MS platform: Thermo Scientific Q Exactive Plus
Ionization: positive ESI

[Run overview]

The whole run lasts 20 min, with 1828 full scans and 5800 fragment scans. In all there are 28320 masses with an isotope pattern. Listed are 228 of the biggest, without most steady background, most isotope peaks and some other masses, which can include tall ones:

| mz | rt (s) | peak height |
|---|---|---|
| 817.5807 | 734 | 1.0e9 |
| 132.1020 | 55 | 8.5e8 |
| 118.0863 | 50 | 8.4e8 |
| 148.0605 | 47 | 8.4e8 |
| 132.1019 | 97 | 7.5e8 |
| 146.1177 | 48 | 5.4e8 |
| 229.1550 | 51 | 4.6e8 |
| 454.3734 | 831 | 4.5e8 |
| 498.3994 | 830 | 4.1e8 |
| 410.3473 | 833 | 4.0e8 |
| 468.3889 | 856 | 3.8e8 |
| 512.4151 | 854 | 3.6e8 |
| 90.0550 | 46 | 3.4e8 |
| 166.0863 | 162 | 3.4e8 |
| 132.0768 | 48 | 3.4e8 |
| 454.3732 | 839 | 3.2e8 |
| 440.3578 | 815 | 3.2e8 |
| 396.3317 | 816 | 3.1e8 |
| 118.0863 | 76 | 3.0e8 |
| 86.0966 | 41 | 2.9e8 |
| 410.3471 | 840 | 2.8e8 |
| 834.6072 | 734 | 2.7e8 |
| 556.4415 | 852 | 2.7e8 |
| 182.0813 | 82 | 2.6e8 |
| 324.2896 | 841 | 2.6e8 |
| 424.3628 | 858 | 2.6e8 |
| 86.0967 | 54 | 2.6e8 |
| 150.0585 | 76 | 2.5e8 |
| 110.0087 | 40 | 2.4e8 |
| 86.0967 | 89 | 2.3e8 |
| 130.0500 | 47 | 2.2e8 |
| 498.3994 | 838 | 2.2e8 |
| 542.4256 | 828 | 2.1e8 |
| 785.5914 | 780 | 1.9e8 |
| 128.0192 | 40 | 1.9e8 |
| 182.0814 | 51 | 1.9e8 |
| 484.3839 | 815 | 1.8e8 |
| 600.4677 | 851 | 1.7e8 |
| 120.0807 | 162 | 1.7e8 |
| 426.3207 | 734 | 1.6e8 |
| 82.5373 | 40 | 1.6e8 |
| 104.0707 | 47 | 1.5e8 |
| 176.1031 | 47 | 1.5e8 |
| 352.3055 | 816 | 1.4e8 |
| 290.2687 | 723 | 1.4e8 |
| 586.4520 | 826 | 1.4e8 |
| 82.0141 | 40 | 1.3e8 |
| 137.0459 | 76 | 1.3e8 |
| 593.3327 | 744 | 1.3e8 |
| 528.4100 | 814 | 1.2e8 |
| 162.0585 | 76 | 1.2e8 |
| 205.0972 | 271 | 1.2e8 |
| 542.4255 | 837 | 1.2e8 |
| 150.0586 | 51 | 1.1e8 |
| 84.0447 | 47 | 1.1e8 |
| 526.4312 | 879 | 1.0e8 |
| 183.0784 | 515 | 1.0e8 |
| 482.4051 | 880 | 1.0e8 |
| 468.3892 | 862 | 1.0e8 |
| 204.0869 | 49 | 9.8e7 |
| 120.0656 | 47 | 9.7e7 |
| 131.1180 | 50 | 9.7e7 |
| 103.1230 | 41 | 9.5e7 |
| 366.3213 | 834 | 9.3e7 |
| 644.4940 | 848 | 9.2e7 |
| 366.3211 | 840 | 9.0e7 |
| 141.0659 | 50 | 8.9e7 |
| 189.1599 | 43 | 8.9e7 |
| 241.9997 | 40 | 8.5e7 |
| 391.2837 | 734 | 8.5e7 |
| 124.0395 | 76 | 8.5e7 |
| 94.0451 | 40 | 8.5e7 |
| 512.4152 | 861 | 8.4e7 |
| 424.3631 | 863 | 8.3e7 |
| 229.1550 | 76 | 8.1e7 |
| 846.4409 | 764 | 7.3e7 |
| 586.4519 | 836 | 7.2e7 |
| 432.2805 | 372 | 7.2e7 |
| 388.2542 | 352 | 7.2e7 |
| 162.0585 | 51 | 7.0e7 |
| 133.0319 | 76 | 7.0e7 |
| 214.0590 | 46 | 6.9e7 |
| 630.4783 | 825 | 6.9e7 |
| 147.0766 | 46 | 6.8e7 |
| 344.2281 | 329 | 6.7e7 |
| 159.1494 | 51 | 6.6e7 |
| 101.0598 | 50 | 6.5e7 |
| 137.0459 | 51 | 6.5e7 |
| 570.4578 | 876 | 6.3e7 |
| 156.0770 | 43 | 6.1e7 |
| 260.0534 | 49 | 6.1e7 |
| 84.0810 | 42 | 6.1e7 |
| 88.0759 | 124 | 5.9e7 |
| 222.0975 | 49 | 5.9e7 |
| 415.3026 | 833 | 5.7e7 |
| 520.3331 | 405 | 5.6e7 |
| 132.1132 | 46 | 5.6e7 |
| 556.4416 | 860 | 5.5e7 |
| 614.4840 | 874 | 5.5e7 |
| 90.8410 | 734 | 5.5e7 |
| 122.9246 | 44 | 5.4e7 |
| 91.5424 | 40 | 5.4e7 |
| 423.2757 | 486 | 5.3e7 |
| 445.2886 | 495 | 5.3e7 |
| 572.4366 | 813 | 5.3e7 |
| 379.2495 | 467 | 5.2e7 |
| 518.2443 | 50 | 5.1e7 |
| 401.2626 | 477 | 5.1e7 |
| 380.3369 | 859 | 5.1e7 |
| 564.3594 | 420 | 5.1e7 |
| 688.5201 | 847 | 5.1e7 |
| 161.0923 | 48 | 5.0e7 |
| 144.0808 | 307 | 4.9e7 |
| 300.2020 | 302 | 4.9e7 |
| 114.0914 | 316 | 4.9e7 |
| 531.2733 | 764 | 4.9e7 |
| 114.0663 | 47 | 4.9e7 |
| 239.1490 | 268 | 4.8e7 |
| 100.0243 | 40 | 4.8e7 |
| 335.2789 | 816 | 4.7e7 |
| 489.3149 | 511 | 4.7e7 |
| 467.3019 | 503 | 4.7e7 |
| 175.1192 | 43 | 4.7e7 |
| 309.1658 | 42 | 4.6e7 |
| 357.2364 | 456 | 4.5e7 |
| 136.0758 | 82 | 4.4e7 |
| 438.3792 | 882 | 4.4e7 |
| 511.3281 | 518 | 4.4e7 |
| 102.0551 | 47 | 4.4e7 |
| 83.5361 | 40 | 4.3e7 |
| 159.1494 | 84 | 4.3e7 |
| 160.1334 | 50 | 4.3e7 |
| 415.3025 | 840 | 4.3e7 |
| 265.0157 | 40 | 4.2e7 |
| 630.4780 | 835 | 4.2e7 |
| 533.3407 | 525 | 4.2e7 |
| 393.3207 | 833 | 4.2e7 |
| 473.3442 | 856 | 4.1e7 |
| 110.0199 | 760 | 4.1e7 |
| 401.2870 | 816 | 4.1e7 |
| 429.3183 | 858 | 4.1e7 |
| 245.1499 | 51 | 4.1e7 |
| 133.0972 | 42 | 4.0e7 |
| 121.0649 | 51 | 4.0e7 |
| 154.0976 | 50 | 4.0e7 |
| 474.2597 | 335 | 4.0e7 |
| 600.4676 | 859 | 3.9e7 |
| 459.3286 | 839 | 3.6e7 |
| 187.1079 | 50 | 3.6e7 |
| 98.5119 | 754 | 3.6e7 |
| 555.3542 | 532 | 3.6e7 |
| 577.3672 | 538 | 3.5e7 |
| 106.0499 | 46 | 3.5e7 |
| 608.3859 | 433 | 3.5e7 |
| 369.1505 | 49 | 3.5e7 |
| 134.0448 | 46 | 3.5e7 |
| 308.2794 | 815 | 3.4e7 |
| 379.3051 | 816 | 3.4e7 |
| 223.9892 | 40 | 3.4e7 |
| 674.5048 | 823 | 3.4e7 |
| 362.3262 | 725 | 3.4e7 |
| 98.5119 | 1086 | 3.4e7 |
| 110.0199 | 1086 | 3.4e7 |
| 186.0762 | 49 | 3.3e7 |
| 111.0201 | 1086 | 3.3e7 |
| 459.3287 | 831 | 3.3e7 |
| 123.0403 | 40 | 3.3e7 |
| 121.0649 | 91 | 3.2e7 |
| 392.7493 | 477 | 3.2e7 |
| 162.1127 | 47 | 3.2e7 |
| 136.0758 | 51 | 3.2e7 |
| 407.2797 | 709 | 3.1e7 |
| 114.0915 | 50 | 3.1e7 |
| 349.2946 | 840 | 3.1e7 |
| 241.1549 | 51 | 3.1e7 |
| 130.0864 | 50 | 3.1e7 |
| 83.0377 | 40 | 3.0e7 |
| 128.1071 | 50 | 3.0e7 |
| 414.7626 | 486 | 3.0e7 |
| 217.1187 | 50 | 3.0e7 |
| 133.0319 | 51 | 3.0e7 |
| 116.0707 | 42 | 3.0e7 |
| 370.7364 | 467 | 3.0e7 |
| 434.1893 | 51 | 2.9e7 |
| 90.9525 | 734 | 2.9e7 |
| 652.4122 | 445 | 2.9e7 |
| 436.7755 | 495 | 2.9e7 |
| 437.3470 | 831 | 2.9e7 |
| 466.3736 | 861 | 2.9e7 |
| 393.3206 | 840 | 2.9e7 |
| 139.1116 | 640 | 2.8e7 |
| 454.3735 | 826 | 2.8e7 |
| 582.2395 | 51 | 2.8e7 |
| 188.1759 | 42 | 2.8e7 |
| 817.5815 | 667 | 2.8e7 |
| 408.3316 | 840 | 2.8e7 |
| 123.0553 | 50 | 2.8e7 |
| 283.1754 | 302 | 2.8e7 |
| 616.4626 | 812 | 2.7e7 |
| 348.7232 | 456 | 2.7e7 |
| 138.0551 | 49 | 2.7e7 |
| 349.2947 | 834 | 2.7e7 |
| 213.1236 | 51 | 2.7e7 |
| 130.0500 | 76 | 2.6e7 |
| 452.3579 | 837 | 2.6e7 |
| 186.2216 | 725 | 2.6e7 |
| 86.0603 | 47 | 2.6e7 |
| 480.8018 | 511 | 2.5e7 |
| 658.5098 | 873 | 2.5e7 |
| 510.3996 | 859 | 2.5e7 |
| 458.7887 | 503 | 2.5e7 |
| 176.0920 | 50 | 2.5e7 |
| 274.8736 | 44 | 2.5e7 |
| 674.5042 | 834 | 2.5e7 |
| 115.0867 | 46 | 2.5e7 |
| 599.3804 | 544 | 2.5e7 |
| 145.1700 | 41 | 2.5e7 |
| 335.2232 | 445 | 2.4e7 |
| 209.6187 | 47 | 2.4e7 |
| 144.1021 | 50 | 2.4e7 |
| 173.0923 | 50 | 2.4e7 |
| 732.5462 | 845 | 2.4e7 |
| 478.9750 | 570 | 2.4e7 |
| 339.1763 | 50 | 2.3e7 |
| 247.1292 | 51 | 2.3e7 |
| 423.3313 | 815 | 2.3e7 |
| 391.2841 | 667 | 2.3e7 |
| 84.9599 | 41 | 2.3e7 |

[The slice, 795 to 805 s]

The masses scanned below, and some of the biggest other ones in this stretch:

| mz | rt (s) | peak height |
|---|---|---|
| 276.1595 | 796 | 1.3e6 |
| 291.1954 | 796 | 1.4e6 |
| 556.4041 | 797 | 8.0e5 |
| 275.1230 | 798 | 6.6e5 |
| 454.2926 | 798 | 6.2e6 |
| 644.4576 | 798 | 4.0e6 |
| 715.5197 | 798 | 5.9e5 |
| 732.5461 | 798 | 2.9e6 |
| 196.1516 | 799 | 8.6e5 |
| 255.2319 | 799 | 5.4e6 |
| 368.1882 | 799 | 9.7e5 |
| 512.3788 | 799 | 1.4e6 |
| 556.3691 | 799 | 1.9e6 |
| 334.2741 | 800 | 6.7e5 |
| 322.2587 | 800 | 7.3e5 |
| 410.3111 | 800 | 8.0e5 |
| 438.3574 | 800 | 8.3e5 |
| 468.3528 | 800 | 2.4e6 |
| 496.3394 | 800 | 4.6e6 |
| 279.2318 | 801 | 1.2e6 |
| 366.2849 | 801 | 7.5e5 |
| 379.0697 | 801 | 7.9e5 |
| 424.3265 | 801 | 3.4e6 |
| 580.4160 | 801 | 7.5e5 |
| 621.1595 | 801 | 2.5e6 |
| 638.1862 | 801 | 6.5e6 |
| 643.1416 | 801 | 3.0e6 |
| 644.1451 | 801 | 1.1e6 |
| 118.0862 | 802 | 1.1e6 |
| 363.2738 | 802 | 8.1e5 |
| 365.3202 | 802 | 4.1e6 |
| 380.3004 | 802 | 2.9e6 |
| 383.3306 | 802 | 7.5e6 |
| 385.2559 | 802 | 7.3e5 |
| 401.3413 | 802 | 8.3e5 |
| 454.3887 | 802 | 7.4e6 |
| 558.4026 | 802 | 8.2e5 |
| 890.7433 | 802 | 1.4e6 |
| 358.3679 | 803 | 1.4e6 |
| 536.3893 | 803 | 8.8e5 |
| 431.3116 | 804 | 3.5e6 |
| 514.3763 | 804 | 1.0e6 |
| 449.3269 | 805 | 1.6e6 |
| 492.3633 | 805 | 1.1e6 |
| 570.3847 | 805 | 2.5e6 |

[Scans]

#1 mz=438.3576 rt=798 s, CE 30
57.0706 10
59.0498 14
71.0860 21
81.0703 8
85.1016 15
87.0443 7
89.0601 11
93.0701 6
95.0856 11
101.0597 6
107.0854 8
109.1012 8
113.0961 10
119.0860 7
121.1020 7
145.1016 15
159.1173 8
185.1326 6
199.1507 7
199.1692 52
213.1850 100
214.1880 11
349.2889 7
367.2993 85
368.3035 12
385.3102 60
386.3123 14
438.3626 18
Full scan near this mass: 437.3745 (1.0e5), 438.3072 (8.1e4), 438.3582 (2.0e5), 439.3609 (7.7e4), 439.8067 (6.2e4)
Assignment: Ion formula probably C26H48NO4+.
Fragment ions: 57.0706: C4H9+ | 59.0498: C3H7O+ | 71.0860: C5H11+ | 81.0703: C6H9+ | 85.1016: C6H13+ | 87.0443: C4H7O2+ | 93.0701: C7H9+ | 95.0856: C7H11+ | 101.0597: C5H9O2+ | 107.0854: C8H11+ | 109.1012: C8H13+ | 113.0961: C7H13O+ | 119.0860: C9H11+ | 121.1020: C9H13+ | 145.1016: C11H13+ | 159.1173: C12H15+ | 185.1326: C14H17+ | 199.1692: C12H23O2+ | 213.1850: C13H25O2+ | 349.2889: C26H37+ | 367.2993: C26H39O+ | 385.3102: C26H41O2+ loss of 2 H2O + NH3 | 438.3626: C26H48NO4+ (precursor)
Possible structures for C26H44O4 [M+NH4]+ (probability): CCC(=O)CCC(C)C1CCC2C3C(O)CC4CC(O)CCC4(C)C3CC(O)C12C: 0.09 | Obeticholic acid, CCC1C(O)C2C3CCC(C(C)CCC(=O)O)C3(C)CCC2C2(C)CCC(O)CC12: 0.05 | CC(C=O)CC(C)C1CCC2C3C(O)C(C)C4CC(O)CCC4(C)C3CC(O)C12C: 0.04 | none of these: 0.82

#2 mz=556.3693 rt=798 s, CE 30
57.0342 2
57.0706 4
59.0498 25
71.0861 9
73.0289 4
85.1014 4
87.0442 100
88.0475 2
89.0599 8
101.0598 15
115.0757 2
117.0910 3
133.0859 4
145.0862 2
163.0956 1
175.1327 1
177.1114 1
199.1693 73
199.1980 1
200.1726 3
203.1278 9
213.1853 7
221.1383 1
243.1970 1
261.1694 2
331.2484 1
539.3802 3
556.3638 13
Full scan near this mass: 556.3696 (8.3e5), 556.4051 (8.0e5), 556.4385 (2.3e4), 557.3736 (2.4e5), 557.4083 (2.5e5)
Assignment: Tentatively CCCCCCCCCC(=O)OCCOCCOCCOCCOCCOCCOCCOCC(=O)O (C26H50O11, [M+NH4]+).
Fragment ions: 59.0498: C3H7O+ | 71.0861: C5H11+ | 85.1014: C6H13+ | 87.0442: C4H7O2+ | 89.0599: C4H9O2+ | 101.0598: C5H9O2+ | 199.1693: C12H23O2+ | 203.1278: C10H19O4+ | 213.1853: C13H25O2+ | 556.3638: C26H54NO11+ (precursor)
Possible structures for C26H50O11 [M+NH4]+ (probability): CCCCCCCCCC(=O)OCCOCCOCCOCCOCCOCCOCCOCC(=O)O: 0.54 | CCCCCCCC(=O)OCCOCCOCCOCCOCCOCCOCCOCCOC(C)=O: 0.04 | none of these: 0.42

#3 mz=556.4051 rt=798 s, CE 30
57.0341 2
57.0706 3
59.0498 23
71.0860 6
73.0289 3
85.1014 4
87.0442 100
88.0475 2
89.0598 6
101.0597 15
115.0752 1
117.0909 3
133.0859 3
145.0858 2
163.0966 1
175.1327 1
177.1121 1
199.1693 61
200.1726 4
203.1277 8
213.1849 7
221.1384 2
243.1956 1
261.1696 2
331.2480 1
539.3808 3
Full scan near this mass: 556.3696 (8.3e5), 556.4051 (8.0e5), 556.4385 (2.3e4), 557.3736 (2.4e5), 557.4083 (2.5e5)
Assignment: Ion formula probably C27H58NO10+. This spectrum alone may not be enough to confirm it. The spectrum may be mixed.
Fragment ions: 59.0498: C3H7O+ | 71.0860: C5H11+ | 87.0442: C4H7O2+ | 89.0598: C4H9O2+ | 101.0597: C5H9O2+ | 199.1693: C12H23O2+ | 203.1277: C10H19O4+ | 213.1849: C13H25O2+

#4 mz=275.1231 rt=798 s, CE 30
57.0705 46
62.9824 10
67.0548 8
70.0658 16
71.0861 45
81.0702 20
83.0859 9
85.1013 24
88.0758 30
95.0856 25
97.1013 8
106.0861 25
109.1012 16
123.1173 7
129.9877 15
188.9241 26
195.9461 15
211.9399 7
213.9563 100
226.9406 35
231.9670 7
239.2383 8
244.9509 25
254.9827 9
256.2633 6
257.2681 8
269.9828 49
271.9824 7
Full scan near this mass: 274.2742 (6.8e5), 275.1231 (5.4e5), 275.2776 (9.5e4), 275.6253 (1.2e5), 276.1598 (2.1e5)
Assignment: Low-mass fragments fit 123.1173 C9H15+, 109.1012 C8H13+, 106.0861 C4H12NO2+, 97.1013 C7H13+, 95.0856 C7H11+, 88.0758 C4H10NO+, 85.1013 C6H13+, 83.0859 C6H11+, 81.0702 C6H9+, 71.0861 C5H11+, 70.0658 C4H8N+, 67.0548 C5H7+, 57.0705 C4H9+. Possible markers: 70.0658 (proline immonium).

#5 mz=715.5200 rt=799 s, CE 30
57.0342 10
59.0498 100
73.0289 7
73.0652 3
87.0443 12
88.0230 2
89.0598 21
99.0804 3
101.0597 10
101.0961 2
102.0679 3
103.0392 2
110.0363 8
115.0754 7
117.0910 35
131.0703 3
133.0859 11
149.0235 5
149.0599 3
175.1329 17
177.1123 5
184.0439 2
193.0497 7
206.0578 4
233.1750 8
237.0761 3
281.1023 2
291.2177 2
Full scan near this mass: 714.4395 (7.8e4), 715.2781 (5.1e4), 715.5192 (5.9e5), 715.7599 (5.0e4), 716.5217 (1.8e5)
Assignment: [M+H]+ of C36H74O13, probably PPG (12), CC(O)COC(C)COC(C)COC(C)COC(C)COC(C)COC(C)COC(C)COC(C)COC(C)COC(C)COC(C)CO.
Fragment ions: 57.0342: C3H5O+ | 59.0498: C3H7O+ | 73.0289: C3H5O2+ | 87.0443: C4H7O2+ | 89.0598: C4H9O2+ (piece *COC(C)CO) | 101.0597: C5H9O2+ | 115.0754: C6H11O2+ | 117.0910: C6H13O2+ | 149.0235: C8H5O3+ | 175.1329: C9H19O3+ | 177.1123: C8H17O4+ | 193.0497: C10H9O4+ | 233.1750: C12H25O4+
Possible structures for C36H74O13 [M+H]+ (probability): PPG (12), CC(O)COC(C)COC(C)COC(C)COC(C)COC(C)COC(C)COC(C)COC(C)COC(C)COC(C)COC(C)CO: 0.82 | none of these: 0.18

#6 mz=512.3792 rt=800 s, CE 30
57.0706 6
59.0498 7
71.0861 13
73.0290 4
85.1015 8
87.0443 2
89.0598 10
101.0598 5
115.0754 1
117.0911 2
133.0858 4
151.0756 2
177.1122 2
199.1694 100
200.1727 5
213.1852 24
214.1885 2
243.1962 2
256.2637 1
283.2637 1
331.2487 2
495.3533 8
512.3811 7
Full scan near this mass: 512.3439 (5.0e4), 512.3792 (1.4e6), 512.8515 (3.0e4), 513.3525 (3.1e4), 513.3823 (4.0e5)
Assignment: Ion C25H54NO9+, likely [M+NH4]+ of C25H50O9; structure open.
Fragment ions: 57.0706: C4H9+ | 59.0498: C3H7O+ | 71.0861: C5H11+ | 85.1015: C6H13+ | 89.0598: C4H9O2+ | 101.0598: C5H9O2+ | 199.1694: C12H23O2+ | 213.1852: C13H25O2+ | 495.3533: C25H51O9+ loss of NH3 | 512.3811: C25H54NO9+ (precursor)
Possible structures for C25H50O9 [M+NH4]+ (probability): CCCCCCCCCC(=O)OCCOCCOCCOCCOCCOCCOCCOC: 0.10 | CCCCCCC(CC)C(=O)OCCOCCOCCOCCOCCOCCOCCOC (in silico): 0.04 | none of these: 0.86

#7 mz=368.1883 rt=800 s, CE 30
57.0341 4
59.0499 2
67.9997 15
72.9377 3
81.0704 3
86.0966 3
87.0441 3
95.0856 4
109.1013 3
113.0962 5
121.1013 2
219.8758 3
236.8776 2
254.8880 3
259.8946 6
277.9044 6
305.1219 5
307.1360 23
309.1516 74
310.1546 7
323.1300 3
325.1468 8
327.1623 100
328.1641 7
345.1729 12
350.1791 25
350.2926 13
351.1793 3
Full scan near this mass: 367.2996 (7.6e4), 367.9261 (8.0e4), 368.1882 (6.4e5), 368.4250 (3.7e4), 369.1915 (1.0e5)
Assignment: Ranked ion formulas (unconfirmed): C19H30NO4S+ 0.54. If right, neutral C19H29NO4S, [M+H]+. If C19H30NO4S+: peaks explained: 350.1791 C19H28NO3S+, 327.1623 C17H27O4S+, 325.1468 C17H25O4S+, 309.1516 C17H25O3S+, 307.1360 C17H23O3S+, 305.1219 C17H21O3S+, 113.0962 C7H13O+. Neutral losses: H2O to 350.1791.

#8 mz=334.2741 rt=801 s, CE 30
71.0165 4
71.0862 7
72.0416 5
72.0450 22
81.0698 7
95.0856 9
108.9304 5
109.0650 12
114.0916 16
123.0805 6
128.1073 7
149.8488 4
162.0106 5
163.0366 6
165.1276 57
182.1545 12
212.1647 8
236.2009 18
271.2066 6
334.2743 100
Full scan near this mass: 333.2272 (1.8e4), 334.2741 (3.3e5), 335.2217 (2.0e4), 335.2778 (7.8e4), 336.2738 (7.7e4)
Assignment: Ion formula probably C21H36NO2+.
Fragment ions: 71.0862: C5H11+ | 72.0450: C3H6NO+ | 81.0698: C6H9+ | 95.0856: C7H11+ | 109.0650: C7H9O+ | 114.0916: C6H12NO+ | 123.0805: C8H11O+ | 128.1073: C7H14NO+ | 165.1276: C11H17O+ loss of C10H19NO | 182.1545: C11H20NO+ loss of C10H16O | 212.1647: C12H22NO2+ loss of C9H14 | 236.2009: C15H26NO+ loss of C6H10O | 271.2066: C19H27O+ | 334.2743: C21H36NO2+ (precursor)

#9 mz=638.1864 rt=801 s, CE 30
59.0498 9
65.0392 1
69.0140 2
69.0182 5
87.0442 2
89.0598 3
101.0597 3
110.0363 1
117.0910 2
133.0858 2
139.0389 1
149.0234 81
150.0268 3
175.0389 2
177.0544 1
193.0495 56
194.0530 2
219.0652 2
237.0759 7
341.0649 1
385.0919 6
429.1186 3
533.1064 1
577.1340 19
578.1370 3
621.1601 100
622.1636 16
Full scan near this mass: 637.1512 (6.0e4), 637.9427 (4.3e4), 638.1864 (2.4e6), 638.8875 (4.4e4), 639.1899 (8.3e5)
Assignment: Ion C32H32NO13+, likely [M+NH4]+ of C32H28O13; structure open.
Fragment ions: 59.0498: C3H7O+ | 149.0234: C8H5O3+ | 193.0495: C10H9O4+ | 237.0759: C12H13O5+ | 385.0919: C20H17O8+ | 577.1340: C30H25O12+ loss of C2H7NO | 621.1601: C32H29O13+ loss of NH3
Possible structures for C32H28O13 [M+NH4]+ (probability): O=C1OCCOCCOC(=O)c2ccc(cc2)C(=O)OCCOC(=O)c2ccc(cc2)C(=O)OCCOC(=O)c2ccc1cc2: 0.49 | none of these: 0.51

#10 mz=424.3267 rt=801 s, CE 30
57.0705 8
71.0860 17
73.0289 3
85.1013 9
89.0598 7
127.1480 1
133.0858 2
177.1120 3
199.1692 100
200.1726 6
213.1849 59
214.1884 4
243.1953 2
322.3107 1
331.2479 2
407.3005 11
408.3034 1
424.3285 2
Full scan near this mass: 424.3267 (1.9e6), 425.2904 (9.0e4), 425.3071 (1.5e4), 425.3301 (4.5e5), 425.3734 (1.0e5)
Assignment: Ion C21H46NO7+, likely [M+NH4]+ of C21H42O7; structure open.
Fragment ions: 57.0705: C4H9+ | 71.0860: C5H11+ | 85.1013: C6H13+ | 89.0598: C4H9O2+ | 199.1692: C12H23O2+ | 213.1849: C13H25O2+ | 407.3005: C21H43O7+ loss of NH3 | 424.3285: C21H46NO7+ (precursor)

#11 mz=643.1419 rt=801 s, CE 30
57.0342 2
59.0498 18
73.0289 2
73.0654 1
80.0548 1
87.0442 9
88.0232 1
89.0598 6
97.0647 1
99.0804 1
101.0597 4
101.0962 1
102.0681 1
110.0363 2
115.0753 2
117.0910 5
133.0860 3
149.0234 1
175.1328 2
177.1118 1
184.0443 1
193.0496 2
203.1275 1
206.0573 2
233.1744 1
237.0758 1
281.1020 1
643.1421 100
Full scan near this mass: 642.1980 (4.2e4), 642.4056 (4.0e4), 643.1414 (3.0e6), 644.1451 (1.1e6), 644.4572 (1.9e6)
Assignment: Comes out with scan 9, and the two masses fit one molecule, C32H28O13, as [M+NH4]+ there and [M+Na]+ here. That would make the ion C32H28NaO13+.
Fragment ions: 57.0342: C3H5O+ | 59.0498: C3H7O+ | 73.0289: C3H5O2+ | 73.0654: C4H9O+ | 87.0442: C4H7O2+ | 89.0598: C4H9O2+ | 101.0597: C5H9O2+ | 110.0363: C6H6O2+• | 115.0753: C6H11O2+ | 117.0910: C6H13O2+ | 149.0234: C8H5O3+ | 177.1118: C8H17O4+ | 193.0496: C10H9O4+ | 643.1421: C32H28NaO13+ (precursor)

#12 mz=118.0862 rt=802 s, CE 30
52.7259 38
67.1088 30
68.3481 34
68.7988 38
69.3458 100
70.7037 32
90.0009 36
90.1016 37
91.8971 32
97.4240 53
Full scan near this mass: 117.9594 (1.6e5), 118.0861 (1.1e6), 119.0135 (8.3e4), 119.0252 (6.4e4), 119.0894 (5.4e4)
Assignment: Composition C5H12NO2+; not identified further. Some main peaks are unassigned, so the spectrum may be mixed.

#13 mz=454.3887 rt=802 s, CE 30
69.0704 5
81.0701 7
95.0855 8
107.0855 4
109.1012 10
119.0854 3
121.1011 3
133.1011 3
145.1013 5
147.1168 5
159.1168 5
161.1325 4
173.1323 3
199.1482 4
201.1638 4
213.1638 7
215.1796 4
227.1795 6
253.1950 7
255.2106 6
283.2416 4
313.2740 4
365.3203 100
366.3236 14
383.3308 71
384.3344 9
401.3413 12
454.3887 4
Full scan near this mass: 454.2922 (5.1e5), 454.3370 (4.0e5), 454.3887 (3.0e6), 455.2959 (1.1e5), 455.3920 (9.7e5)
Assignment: Composition C27H52NO4+; not identified further.
Fragment ions: 69.0704: C5H9+ | 81.0701: C6H9+ | 95.0855: C7H11+ | 107.0855: C8H11+ | 109.1012: C8H13+ | 145.1013: C11H13+ | 147.1168: C11H15+ | 159.1168: C12H15+ | 201.1638: C15H21+ | 213.1638: C16H21+ | 215.1796: C16H23+ | 227.1795: C17H23+ | 313.2740: C19H37O3+ loss of C8H15NO | 365.3203: C27H41+ | 383.3308: C27H43O+ | 401.3413: C27H45O2+ loss of 2 H2O + NH3 | 454.3887: C27H52NO4+ (precursor)

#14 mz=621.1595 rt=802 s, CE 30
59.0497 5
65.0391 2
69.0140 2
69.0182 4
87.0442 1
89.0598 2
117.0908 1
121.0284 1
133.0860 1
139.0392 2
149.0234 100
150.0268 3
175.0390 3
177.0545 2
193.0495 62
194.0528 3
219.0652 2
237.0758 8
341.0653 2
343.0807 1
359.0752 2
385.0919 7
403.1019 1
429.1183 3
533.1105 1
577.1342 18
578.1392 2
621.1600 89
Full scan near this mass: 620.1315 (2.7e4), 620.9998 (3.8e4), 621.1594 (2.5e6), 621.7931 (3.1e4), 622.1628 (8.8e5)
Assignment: Appears at about the same time as scan 9, and together they fit one molecule, C32H28O13, as [M+NH4]+ there and [M+H]+ here. Tentatively O=C1OCCOCCOC(=O)c2ccc(cc2)C(=O)OCCOC(=O)c2ccc(cc2)C(=O)OCCOC(=O)c2ccc1cc2 (C32H28O13, [M+H]+).
Fragment ions: 59.0497: C3H7O+ | 149.0234: C8H5O3+ | 193.0495: C10H9O4+ | 237.0758: C12H13O5+ | 385.0919: C20H17O8+ | 577.1342: C30H25O12+ loss of C2H4O | 621.1600: C32H29O13+ (precursor)
Possible structures for C32H28O13 [M+H]+ (probability): O=C1OCCOCCOC(=O)c2ccc(cc2)C(=O)OCCOC(=O)c2ccc(cc2)C(=O)OCCOC(=O)c2ccc1cc2: 0.56 | none of these: 0.44

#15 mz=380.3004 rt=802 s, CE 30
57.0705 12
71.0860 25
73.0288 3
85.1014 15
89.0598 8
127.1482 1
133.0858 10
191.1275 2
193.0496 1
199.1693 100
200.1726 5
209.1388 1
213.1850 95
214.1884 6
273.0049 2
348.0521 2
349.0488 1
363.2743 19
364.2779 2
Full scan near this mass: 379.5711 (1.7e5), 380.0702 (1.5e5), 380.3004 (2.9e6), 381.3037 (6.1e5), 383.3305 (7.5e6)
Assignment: Composition C19H42NO6+; not identified further.
Fragment ions: 57.0705: C4H9+ | 71.0860: C5H11+ | 85.1014: C6H13+ | 89.0598: C4H9O2+ | 199.1693: C12H23O2+ | 363.2743: C19H39O6+ loss of NH3

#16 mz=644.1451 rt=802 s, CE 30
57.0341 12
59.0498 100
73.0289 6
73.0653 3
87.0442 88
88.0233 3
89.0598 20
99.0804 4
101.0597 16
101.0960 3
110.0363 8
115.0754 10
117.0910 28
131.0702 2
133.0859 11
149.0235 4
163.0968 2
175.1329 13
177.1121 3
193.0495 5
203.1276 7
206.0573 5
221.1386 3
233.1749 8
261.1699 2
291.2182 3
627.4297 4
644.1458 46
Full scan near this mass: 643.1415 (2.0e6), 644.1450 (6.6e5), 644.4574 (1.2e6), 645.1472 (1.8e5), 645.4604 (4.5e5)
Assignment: Low-mass fragments fit 117.0910 C6H13O2+, 115.0754 C6H11O2+, 101.0597 C5H9O2+, 89.0598 C4H9O2+, 87.0442 C4H7O2+, 73.0289 C3H5O2+, 59.0498 C3H7O+, 57.0341 C3H5O+. Possible markers: 89.0598 (polyethylene glycol unit). The spectrum may be mixed.

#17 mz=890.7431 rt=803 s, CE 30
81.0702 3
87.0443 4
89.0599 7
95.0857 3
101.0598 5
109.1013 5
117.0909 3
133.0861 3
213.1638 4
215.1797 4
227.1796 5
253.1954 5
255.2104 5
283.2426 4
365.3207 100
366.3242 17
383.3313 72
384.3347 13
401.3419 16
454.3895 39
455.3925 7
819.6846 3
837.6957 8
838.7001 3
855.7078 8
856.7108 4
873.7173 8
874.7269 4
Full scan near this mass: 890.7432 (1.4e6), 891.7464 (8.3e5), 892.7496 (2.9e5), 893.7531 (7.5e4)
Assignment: Elutes with scan 13, and the two masses fit one molecule, C27H48O4, as [M+NH4]+ there and [2M+NH4]+ here. [2M+NH4]+ of C27H48O4; probably 5beta-cholestane-3alpha,7alpha,12alpha,26-tetrol, CC(CO)CCCC(C)C1CCC2C3C(O)CC4CC(O)CCC4(C)C3CC(O)C12C or a near isomer. Class: Steroids and steroid derivatives. Another ion of the same compound would help confirm this.
Fragment ions: 87.0443: C4H7O2+ | 101.0598: C5H9O2+ | 109.1013: C8H13+ | 227.1796: C17H23+ | 253.1954: C19H25+ | 255.2104: C19H27+ | 365.3207: C27H41+ | 383.3313: C27H43O+ | 401.3419: C27H45O2+ | 454.3895: C27H52NO4+ | 837.6957: C54H93O6+ loss of 2 H2O + NH3 | 855.7078: C54H95O7+ loss of H2O + NH3 | 873.7173: C54H97O8+ loss of NH3

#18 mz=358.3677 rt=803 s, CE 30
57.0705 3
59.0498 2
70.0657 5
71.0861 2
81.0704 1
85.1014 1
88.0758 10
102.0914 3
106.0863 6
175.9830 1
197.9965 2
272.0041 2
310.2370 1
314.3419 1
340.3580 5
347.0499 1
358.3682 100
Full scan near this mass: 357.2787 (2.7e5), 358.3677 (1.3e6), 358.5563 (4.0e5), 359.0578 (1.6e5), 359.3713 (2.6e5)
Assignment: Composition C22H48NO2+; not identified further.
Fragment ions: 57.0705: C4H9+ | 59.0498: C3H7O+ | 71.0861: C5H11+ | 81.0704: C6H9+ | 85.1014: C6H13+ | 314.3419: C20H44NO+ loss of C2H4O | 340.3580: C22H46NO+ loss of H2O | 358.3682: C22H48NO2+ (precursor)

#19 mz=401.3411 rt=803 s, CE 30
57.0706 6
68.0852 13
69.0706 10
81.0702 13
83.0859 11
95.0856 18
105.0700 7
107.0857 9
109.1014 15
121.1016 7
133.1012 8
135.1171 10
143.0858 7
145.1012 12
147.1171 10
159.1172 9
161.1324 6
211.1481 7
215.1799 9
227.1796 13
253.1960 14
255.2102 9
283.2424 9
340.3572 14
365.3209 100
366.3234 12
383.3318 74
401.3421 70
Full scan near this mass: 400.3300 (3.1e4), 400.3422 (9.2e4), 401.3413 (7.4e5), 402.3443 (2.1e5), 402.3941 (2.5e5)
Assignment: Appears at about the same time as scan 17, and the two masses fit one molecule, C27H48O4, as [2M+NH4]+ there and [M+H-2H2O]+ here. So this ion is probably C27H45O2+.
Fragment ions: 57.0706: C4H9+ | 69.0706: C5H9+ | 81.0702: C6H9+ | 83.0859: C6H11+ | 95.0856: C7H11+ | 105.0700: C8H9+ | 107.0857: C8H11+ | 109.1014: C8H13+ | 121.1016: C9H13+ | 135.1171: C10H15+ | 143.0858: C11H11+ | 145.1012: C11H13+ | 147.1171: C11H15+ | 159.1172: C12H15+ | 161.1324: C12H17+ | 211.1481: C16H19+ | 215.1799: C16H23+ loss of C11H22O2 | 227.1796: C17H23+ loss of C10H22O2 | 255.2102: C19H27+ loss of C8H18O2 | 283.2424: C21H31+ loss of C6H14O2 | 365.3209: C27H41+ loss of 2 H2O | 383.3318: C27H43O+ loss of H2O | 401.3421: C27H45O2+ (precursor)

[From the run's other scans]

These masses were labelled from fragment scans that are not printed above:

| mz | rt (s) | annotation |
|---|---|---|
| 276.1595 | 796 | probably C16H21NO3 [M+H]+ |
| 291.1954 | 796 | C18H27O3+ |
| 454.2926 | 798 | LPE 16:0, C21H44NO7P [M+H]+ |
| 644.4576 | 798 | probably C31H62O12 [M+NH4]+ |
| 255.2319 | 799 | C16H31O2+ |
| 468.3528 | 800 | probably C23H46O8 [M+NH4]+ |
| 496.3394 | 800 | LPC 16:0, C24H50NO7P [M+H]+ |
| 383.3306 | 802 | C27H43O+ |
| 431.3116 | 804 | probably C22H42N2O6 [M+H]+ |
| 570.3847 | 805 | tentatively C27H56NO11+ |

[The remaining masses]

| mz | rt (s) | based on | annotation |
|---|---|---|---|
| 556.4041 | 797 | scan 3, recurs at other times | tentatively C27H58NO10+ (the spectrum may be mixed) (perhaps background, or a peak's tail) |
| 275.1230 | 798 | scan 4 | unlabelled |
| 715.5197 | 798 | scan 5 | likely PPG (12), C36H74O13 [M+H]+, usually a lab contaminant |
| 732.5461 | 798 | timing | probably [M+NH4]+ of the molecule that gives 715.5197 (likely PPG (12)), usually a lab contaminant |
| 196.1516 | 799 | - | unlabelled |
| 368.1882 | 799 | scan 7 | unlabelled |
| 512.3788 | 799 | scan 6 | probably C25H50O9 [M+NH4]+ |
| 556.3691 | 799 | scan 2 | tentatively CCCCCCCCCC(=O)OCCOCCOCCOCCOCCOCCOCCOCC(=O)O, C26H50O11 [M+NH4]+, usually a lab contaminant |
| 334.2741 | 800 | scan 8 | tentatively C21H36NO2+ |
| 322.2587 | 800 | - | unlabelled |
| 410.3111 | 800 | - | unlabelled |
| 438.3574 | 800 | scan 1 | tentatively C26H48NO4+ |
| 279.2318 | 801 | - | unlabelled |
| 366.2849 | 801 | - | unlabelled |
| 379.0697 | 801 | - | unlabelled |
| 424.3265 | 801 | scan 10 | probably C21H42O7 [M+NH4]+ |
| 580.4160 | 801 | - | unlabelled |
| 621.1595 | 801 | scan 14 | tentatively O=C1OCCOCCOC(=O)c2ccc(cc2)C(=O)OCCOC(=O)c2ccc(cc2)C(=O)OCCOC(=O)c2ccc1cc2, C32H28O13 [M+H]+, usually a lab contaminant |
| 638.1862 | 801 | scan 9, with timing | probably [M+NH4]+ of the molecule that gives 621.1595 (C32H28O13), usually a lab contaminant |
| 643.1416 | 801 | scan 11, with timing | probably [M+Na]+ of the molecule that gives 621.1595 (C32H28O13), usually a lab contaminant |
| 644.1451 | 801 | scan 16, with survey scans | probably an isotope peak of 643.1416 |
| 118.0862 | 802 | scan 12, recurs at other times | probably C5H12NO2+ (the spectrum may be mixed) (perhaps background, or a peak's tail) |
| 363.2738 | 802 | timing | probably [M+H]+ of the molecule that gives 380.3004 (C19H38O6) |
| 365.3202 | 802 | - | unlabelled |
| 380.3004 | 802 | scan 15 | C19H42NO6+, which with 363.2738 and 385.2559 fits [M+NH4]+ of C19H38O6 |
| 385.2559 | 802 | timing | probably [M+Na]+ of the molecule that gives 380.3004 (C19H38O6) |
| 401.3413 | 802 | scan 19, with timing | probably [M+H-2H2O]+ of the molecule that gives 890.7433 (C27H48O4) |
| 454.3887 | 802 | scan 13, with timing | probably [M+NH4]+ of the molecule that gives 890.7433 (C27H48O4) |
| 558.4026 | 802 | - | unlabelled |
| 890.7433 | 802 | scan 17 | likely 5beta-cholestane-3alpha,7alpha,12alpha,26-tetrol or an isomer, C27H48O4 [2M+NH4]+ |
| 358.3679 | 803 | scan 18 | C22H48NO2+ |
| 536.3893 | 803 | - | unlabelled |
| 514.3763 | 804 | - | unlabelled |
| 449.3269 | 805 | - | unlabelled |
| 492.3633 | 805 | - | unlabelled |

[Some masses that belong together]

- At 798 s, 2 masses probably come from one molecule, likely PPG (12) (C36H74O13), usually a lab contaminant: 715.5197 [M+H]+ and 732.5461 [M+NH4]+.
- At 801 s, 3 masses probably come from one molecule, tentatively O=C1OCCOCCOC(=O)c2ccc(cc2)C(=O)OCCOC(=O)c2ccc(cc2)C(=O)OCCOC(=O)c2ccc1cc2 (C32H28O13), usually a lab contaminant: 621.1595 [M+H]+, 643.1416 [M+Na]+ and 638.1862 [M+NH4]+.
- At 802 s, 3 masses probably come from one molecule, likely 5beta-cholestane-3alpha,7alpha,12alpha,26-tetrol or an isomer (C27H48O4): 890.7433 [2M+NH4]+, 454.3887 [M+NH4]+ and 401.3413 [M+H-2H2O]+.
- At 802 s, 3 masses probably come from one molecule, C19H38O6: 380.3004 [M+NH4]+, 363.2738 [M+H]+ and 385.2559 [M+Na]+.